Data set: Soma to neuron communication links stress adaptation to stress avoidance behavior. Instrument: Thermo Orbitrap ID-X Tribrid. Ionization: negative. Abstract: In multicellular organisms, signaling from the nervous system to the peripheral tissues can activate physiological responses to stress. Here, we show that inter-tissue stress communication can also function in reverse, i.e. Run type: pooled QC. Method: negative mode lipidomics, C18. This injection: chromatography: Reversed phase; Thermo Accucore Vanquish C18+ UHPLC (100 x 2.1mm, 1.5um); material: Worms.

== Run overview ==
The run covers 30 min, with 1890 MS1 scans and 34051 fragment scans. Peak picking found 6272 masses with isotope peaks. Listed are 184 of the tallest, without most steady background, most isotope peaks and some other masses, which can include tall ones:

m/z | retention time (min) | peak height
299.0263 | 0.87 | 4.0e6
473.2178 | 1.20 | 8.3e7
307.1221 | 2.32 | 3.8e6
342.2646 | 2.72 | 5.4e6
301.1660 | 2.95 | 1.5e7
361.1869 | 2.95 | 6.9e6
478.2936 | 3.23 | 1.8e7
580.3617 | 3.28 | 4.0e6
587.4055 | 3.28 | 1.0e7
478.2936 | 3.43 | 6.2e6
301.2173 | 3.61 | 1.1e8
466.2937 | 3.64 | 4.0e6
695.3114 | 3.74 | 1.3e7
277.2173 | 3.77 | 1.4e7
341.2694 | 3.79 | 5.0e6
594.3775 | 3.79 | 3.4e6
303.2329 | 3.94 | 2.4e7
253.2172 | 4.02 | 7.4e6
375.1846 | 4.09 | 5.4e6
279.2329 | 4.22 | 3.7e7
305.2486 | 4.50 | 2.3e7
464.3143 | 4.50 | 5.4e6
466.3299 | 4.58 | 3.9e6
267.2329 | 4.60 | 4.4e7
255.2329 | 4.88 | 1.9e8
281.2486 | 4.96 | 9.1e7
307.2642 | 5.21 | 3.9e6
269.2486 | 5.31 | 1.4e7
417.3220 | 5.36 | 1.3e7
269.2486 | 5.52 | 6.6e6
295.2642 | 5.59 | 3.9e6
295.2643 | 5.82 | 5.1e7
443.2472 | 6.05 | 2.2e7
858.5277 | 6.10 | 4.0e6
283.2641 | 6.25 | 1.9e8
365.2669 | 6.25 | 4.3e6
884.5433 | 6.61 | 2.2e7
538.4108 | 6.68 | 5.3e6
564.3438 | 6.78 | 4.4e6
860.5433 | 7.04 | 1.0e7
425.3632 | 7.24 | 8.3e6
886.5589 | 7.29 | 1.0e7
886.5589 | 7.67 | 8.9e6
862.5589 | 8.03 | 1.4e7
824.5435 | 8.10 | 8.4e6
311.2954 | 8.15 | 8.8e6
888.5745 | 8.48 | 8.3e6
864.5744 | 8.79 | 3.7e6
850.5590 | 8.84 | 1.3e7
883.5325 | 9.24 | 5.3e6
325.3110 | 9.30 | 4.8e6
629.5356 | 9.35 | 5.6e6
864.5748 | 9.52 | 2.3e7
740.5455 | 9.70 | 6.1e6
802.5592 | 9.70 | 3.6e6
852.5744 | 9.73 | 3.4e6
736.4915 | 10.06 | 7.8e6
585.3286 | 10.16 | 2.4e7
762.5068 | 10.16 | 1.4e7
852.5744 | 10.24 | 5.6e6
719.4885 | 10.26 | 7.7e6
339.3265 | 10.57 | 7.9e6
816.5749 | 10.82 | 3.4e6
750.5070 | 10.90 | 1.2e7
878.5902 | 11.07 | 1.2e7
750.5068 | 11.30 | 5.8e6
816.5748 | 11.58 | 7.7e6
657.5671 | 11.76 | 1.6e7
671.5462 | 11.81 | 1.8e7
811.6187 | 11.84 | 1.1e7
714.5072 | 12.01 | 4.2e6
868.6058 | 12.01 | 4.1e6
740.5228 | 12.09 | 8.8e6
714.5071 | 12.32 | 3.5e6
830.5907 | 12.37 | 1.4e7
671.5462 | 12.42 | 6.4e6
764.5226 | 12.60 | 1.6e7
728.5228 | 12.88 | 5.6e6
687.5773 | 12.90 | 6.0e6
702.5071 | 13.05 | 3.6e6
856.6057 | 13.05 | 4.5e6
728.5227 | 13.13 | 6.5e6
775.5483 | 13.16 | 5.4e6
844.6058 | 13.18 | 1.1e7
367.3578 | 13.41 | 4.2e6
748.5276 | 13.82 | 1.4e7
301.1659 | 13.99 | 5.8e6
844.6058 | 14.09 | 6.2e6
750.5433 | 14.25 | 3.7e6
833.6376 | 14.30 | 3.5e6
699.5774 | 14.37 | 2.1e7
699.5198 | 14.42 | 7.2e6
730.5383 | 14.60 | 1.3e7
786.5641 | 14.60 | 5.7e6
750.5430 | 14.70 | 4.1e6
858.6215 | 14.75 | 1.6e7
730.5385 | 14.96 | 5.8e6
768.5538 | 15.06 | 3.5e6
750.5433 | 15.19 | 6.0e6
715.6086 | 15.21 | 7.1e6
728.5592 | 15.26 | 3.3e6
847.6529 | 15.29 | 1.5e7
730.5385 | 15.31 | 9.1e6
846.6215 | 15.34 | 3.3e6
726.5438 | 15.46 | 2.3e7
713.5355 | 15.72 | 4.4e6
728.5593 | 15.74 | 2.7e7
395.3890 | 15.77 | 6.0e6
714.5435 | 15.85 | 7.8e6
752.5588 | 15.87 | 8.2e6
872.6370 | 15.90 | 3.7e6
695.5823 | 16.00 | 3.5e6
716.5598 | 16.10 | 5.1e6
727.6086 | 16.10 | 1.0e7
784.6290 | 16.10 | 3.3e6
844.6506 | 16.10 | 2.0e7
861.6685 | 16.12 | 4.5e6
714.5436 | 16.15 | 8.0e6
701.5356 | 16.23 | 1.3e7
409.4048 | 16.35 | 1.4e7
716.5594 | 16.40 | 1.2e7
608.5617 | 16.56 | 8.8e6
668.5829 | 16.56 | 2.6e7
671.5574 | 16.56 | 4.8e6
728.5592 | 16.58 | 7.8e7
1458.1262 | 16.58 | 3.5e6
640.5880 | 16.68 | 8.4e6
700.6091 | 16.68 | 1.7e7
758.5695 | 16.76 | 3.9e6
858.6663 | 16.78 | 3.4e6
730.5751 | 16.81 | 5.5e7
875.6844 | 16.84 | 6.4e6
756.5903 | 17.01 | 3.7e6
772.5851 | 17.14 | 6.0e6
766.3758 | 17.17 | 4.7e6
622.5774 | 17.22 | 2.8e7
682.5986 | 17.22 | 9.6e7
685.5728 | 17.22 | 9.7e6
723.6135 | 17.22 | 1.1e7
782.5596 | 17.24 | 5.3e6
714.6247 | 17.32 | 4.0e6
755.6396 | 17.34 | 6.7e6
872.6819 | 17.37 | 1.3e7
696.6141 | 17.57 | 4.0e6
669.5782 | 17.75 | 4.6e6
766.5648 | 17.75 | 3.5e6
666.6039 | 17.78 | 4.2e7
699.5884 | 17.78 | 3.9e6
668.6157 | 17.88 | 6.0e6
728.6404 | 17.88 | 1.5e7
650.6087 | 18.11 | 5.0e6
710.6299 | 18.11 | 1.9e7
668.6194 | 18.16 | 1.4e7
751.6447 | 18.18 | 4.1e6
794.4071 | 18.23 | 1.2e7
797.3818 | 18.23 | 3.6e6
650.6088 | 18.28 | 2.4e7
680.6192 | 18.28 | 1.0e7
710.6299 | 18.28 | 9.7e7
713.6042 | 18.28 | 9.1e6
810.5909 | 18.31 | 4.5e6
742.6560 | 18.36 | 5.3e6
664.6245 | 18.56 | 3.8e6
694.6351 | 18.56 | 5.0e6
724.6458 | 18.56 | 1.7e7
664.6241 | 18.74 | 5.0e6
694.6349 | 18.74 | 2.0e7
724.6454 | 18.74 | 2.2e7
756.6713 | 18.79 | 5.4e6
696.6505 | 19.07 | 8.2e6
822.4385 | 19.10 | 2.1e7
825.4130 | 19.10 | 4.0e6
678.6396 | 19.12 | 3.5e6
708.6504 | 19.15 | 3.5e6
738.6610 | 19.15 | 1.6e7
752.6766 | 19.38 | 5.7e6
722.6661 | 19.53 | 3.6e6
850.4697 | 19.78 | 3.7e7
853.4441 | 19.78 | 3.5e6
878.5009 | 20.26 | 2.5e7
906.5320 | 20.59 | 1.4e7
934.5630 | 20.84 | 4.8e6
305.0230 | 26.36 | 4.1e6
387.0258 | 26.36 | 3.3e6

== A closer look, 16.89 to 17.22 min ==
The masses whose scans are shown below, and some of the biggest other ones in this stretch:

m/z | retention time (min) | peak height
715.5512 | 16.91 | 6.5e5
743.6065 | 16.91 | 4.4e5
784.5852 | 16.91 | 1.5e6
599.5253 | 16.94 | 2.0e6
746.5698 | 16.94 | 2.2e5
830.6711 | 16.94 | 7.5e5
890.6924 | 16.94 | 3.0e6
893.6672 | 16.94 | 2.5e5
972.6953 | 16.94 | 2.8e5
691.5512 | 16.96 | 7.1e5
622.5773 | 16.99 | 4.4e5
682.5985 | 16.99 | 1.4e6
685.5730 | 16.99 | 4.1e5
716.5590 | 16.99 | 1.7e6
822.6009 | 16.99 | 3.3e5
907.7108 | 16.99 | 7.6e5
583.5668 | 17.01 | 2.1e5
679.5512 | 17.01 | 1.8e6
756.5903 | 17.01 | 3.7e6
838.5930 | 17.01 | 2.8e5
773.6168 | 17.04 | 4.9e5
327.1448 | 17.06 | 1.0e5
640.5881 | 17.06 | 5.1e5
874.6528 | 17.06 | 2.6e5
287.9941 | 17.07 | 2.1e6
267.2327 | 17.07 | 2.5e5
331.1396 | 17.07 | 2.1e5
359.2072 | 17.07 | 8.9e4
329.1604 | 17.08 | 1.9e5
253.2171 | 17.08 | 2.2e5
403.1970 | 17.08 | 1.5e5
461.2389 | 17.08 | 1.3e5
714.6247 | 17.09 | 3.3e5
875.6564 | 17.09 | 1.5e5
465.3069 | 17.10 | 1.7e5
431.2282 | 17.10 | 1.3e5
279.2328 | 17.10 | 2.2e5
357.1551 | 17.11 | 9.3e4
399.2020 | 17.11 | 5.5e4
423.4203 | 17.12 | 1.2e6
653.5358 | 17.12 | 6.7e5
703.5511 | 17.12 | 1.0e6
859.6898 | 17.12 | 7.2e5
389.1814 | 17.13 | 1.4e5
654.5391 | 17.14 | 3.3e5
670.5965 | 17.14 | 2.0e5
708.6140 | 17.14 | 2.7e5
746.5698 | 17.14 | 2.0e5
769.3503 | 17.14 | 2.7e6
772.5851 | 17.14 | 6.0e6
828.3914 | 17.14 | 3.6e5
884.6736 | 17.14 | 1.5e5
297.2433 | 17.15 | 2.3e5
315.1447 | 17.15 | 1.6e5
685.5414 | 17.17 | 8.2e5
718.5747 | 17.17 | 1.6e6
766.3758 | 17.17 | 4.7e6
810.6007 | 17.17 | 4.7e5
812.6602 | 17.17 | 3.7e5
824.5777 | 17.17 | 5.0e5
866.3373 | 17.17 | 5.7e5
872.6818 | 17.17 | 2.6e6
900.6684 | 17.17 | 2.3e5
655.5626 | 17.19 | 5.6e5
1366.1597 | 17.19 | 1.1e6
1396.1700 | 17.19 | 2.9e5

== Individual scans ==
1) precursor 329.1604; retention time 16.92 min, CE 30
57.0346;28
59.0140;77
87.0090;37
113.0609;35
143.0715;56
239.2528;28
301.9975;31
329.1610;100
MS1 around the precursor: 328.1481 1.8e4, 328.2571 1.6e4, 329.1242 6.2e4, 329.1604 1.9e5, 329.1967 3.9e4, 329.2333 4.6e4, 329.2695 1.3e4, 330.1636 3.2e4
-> Tentative composition C16H25O7-. This scan alone may not settle the call.
Annotated peaks: 329.1610 = precursor; 143.0715 = C7H11O3-; 113.0609 = C6H9O2-; 87.0090 = C3H3O3-; 59.0140 = C2H3O2-; 57.0346 = C3H5O-

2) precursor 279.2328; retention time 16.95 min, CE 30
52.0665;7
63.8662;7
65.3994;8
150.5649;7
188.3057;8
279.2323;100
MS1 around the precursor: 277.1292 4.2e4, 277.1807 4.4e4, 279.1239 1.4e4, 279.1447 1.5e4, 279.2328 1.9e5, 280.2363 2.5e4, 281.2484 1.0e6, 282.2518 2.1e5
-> Tentative composition C18H31O2-. This scan alone may not settle the call.

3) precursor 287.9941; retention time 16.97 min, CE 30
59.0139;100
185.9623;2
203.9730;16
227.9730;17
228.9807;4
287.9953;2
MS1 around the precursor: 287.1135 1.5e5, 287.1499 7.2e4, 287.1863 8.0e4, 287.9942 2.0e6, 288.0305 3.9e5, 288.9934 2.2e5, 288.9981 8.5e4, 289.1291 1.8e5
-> Losses from the precursor: C2H4O2 to 227.9730. Candidate ion formulas, none certain: C8H8N3O5P2-, score 0.54. If right, neutral C8H9N3O5P2, [M-H]-. Assuming C8H8N3O5P2-: fragment formulas: 227.9730 C6H4N3O3P2-, 203.9730 C4H4N3O3P2-, 59.0139 C2H3O2-.

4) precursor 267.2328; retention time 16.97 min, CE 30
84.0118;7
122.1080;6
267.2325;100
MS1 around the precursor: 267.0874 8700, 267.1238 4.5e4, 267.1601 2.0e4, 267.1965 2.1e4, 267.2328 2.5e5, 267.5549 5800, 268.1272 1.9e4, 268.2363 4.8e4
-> The ion is C17H31O2-. This scan alone may not settle the call.

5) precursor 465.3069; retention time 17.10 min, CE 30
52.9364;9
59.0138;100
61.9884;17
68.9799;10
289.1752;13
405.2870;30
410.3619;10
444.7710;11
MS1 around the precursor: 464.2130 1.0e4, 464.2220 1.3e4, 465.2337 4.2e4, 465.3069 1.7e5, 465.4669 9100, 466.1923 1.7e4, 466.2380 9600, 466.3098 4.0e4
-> Losses from the precursor: C2H4O2 to 405.2870.

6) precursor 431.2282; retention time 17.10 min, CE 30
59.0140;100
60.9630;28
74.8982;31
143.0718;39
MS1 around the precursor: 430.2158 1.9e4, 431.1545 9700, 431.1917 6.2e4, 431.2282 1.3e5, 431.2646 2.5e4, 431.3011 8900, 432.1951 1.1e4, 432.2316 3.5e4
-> Tentative composition C21H35O9-. This scan alone may not settle the call.
Annotated peaks: 143.0718 = C7H11O3-; 59.0140 = C2H3O2-

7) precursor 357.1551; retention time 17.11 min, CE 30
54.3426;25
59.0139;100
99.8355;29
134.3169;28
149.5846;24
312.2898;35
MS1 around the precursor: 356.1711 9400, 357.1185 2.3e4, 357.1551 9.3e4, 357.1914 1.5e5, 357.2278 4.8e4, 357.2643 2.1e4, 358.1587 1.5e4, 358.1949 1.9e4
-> Tentative composition C17H25O8-. This scan alone may not settle the call. Some main peaks are unassigned, so the spectrum may be mixed. The spectrum may be mixed.

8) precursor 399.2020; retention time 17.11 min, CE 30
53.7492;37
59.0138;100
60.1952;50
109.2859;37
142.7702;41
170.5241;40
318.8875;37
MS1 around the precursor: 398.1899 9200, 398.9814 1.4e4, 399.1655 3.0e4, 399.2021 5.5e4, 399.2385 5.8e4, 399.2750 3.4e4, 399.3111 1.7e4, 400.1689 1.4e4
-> Tentative composition C20H31O8-. This scan alone may not settle the call. Some main peaks are unassigned, so the spectrum may be mixed. The spectrum may be mixed.

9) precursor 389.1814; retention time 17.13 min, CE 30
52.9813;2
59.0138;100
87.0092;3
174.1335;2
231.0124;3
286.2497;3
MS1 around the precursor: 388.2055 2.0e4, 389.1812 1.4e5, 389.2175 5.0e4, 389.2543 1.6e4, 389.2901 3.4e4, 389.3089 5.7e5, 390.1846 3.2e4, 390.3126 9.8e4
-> Tentative composition C18H29O9-. The spectrum may be mixed.
Annotated peaks: 59.0138 = C2H3O2-

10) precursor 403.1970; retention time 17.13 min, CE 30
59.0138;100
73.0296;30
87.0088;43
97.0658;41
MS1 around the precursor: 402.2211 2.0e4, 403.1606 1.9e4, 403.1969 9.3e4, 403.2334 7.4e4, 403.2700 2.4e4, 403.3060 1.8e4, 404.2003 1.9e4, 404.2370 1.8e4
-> Tentative composition C19H31O9-. The spectrum may be mixed.
Annotated peaks: 97.0658 = C6H9O-; 87.0088 = C3H3O3-; 73.0296 = C3H5O2-; 59.0138 = C2H3O2-

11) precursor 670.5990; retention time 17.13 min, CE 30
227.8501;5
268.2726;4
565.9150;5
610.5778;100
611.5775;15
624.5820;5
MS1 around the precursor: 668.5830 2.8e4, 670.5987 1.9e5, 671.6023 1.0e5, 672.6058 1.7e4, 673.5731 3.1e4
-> Tentative composition C40H80NO6-.
Annotated peaks: 610.5778 = C38H76NO4-

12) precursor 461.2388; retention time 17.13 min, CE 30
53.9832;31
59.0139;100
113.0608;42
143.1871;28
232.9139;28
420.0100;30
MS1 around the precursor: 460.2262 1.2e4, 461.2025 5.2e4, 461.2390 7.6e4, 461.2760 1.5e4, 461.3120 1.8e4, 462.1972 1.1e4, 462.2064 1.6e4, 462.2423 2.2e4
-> Tentative composition C22H37O10-. This scan alone may not settle the call. The spectrum may be mixed.
Annotated peaks: 113.0608 = C6H9O2-; 59.0139 = C2H3O2-

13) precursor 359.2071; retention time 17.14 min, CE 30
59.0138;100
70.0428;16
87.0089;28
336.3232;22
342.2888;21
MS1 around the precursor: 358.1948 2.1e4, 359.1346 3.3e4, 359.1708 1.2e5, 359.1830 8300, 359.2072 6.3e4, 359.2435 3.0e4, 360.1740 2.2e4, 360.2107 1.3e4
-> Tentative composition C18H31O7-. The spectrum may be mixed.
Annotated peaks: 87.0089 = C3H3O3-; 59.0138 = C2H3O2-

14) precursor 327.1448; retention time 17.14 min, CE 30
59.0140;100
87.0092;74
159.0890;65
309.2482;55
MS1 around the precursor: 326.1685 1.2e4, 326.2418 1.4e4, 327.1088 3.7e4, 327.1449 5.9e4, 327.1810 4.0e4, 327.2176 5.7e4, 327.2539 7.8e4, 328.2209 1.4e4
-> Tentative composition C16H23O7-. The spectrum may be mixed.
Annotated peaks: 87.0092 = C3H3O3-; 59.0140 = C2H3O2-

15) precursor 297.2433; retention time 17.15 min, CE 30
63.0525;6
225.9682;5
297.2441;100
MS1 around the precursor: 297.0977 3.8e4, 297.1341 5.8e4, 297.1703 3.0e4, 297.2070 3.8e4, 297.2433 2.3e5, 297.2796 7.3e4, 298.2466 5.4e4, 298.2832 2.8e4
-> Tentative composition C18H33O3-. This scan alone may not settle the call. The spectrum may be mixed.

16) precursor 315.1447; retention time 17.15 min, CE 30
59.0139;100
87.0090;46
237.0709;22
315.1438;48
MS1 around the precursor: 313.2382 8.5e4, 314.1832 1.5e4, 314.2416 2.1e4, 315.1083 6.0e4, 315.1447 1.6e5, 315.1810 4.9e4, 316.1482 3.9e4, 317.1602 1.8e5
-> Tentative composition C15H23O7-. This scan alone may not settle the call.
Annotated peaks: 315.1438 = precursor; 87.0090 = C3H3O3-; 59.0139 = C2H3O2-

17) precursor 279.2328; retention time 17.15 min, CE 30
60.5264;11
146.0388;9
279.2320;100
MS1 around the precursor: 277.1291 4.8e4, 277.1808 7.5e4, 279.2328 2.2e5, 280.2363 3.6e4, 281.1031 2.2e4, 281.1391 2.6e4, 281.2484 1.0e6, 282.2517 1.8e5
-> Tentative composition C18H31O2-. This scan alone may not settle the call.

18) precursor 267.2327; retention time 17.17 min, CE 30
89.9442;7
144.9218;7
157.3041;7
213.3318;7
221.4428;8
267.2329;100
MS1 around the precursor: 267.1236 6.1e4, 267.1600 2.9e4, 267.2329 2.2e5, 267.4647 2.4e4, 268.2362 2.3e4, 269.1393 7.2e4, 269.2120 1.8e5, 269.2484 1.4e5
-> Tentative composition C17H31O2-. May be an in-source fragment.

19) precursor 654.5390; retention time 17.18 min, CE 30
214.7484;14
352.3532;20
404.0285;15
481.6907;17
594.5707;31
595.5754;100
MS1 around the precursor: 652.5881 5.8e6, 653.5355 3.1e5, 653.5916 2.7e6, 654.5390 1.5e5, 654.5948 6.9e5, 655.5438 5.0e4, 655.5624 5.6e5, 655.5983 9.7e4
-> Likely inorganic or metal-containing ion. This scan alone may not settle the call. The spectrum may be mixed.

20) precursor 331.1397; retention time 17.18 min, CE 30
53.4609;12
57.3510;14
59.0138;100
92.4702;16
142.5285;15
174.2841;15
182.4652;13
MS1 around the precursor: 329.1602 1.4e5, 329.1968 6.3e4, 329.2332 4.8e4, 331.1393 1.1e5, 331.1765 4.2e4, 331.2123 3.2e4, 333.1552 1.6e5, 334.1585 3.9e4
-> The ion is C15H23O8-. This scan alone may not settle the call.
Annotated peaks: 59.0138 = C2H3O2-

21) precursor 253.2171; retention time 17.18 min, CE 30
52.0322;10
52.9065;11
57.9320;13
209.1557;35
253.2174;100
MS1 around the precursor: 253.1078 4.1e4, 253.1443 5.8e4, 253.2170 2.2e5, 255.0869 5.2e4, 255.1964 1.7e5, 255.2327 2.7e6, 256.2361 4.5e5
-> Likely formula C16H30O2 ([M-H]-, ion C16H29O2-).

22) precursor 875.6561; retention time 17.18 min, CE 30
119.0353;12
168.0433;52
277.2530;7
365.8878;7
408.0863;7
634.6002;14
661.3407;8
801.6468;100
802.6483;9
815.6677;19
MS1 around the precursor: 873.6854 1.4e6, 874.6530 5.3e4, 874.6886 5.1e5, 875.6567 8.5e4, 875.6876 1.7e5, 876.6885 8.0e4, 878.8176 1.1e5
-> Tentative composition C48H93NO10P-. The selected precursor is its M+1 isotope peak. The spectrum may be mixed.

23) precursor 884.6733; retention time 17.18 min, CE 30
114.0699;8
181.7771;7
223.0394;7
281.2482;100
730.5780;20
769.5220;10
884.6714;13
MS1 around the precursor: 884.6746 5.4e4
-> Tentative composition C50H95NO9P-.
Annotated peaks: 884.6714 = precursor; 281.2482 = C18H33O2-

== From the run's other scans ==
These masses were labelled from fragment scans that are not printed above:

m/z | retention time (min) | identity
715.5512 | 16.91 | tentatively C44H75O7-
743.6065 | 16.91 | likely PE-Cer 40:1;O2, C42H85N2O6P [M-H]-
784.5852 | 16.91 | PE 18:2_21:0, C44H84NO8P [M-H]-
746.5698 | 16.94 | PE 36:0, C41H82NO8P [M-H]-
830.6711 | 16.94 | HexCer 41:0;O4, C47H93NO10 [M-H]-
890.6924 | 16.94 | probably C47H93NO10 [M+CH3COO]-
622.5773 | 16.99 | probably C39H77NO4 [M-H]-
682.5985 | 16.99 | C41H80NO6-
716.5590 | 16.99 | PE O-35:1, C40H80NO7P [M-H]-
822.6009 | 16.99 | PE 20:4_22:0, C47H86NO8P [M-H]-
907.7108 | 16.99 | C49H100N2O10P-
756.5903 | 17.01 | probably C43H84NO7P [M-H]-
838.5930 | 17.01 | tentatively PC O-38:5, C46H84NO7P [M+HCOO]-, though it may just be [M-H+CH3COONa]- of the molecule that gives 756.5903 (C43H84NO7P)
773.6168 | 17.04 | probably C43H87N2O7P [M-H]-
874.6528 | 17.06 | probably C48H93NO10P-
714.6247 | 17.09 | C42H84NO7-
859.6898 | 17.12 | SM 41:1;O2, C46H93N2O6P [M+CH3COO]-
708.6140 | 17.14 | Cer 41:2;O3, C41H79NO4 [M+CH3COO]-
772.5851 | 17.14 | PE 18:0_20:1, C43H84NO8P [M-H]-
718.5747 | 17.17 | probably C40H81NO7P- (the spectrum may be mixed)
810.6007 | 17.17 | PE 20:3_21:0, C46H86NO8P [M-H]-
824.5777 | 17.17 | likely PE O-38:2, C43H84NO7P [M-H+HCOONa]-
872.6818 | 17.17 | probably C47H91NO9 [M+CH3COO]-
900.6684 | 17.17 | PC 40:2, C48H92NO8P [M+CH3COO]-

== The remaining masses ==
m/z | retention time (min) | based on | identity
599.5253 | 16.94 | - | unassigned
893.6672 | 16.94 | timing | probably [M+NO3]- of the molecule that gives 830.6711 (HexCer 41:0;O4)
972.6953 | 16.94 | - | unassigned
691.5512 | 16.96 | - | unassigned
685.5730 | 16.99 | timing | probably [M+NO3]- of the molecule that gives 622.5773 (C39H77NO4)
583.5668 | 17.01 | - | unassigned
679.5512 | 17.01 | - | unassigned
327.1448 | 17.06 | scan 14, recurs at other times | tentatively C16H23O7- (the spectrum may be mixed) (perhaps background, or a peak's tail)
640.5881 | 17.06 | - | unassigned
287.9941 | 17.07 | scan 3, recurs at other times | unassigned (perhaps background, or a peak's tail)
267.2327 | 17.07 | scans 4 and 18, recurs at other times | probably C17H31O2- (perhaps background, or a peak's tail)
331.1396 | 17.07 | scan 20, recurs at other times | probably C15H23O8- (perhaps background, or a peak's tail)
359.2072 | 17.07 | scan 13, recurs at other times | tentatively C18H31O7- (the spectrum may be mixed) (perhaps background, or a peak's tail)
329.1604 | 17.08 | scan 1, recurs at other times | tentatively C16H25O7- (perhaps background, or a peak's tail)
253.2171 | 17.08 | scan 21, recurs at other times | probably C16H30O2 [M-H]- (perhaps background, or a peak's tail)
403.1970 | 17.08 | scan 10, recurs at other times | tentatively C19H31O9- (the spectrum may be mixed) (perhaps background, or a peak's tail)
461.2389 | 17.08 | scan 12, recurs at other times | tentatively C22H37O10- (the spectrum may be mixed) (perhaps background, or a peak's tail)
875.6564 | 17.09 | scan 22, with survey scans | probably an isotope peak of 874.6528
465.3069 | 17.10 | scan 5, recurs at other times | unassigned (perhaps background, or a peak's tail)
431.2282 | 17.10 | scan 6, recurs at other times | tentatively C21H35O9- (perhaps background, or a peak's tail)
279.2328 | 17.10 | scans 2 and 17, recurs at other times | tentatively C18H31O2- (perhaps background, or a peak's tail)
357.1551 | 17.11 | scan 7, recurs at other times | tentatively C17H25O8- (the spectrum may be mixed) (perhaps background, or a peak's tail)
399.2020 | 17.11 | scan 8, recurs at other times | tentatively C20H31O8- (the spectrum may be mixed) (perhaps background, or a peak's tail)
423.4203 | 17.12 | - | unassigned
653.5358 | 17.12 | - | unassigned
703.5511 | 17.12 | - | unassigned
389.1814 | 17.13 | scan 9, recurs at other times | tentatively C18H29O9- (the spectrum may be mixed) (perhaps background, or a peak's tail)
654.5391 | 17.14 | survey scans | probably an isotope peak of 653.5358
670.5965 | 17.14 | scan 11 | tentatively C40H80NO6-
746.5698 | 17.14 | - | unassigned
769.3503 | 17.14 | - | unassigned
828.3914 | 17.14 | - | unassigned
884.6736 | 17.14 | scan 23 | tentatively C50H95NO9P-
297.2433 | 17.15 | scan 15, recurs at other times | tentatively C18H33O3- (the spectrum may be mixed) (perhaps background, or a peak's tail)
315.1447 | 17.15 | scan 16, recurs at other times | tentatively C15H23O7- (perhaps background, or a peak's tail)
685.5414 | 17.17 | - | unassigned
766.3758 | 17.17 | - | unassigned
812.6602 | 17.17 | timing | probably [M-H]- of the molecule that gives 872.6818 (C47H91NO9)
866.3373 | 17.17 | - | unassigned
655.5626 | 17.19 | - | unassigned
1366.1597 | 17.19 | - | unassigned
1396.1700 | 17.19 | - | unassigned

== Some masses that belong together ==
- At 16.94 min, 2 masses probably come from one molecule, HexCer 41:0;O4 (C47H93NO10): 830.6711 [M-H]- and 893.6672 [M+NO3]-.
- At 16.99 min, 2 masses probably come from one molecule, C39H77NO4: 622.5773 [M-H]- and 685.5730 [M+NO3]-.
- At 17.17 min, 2 masses probably come from one molecule, C47H91NO9: 872.6818 [M+CH3COO]- and 812.6602 [M-H]-.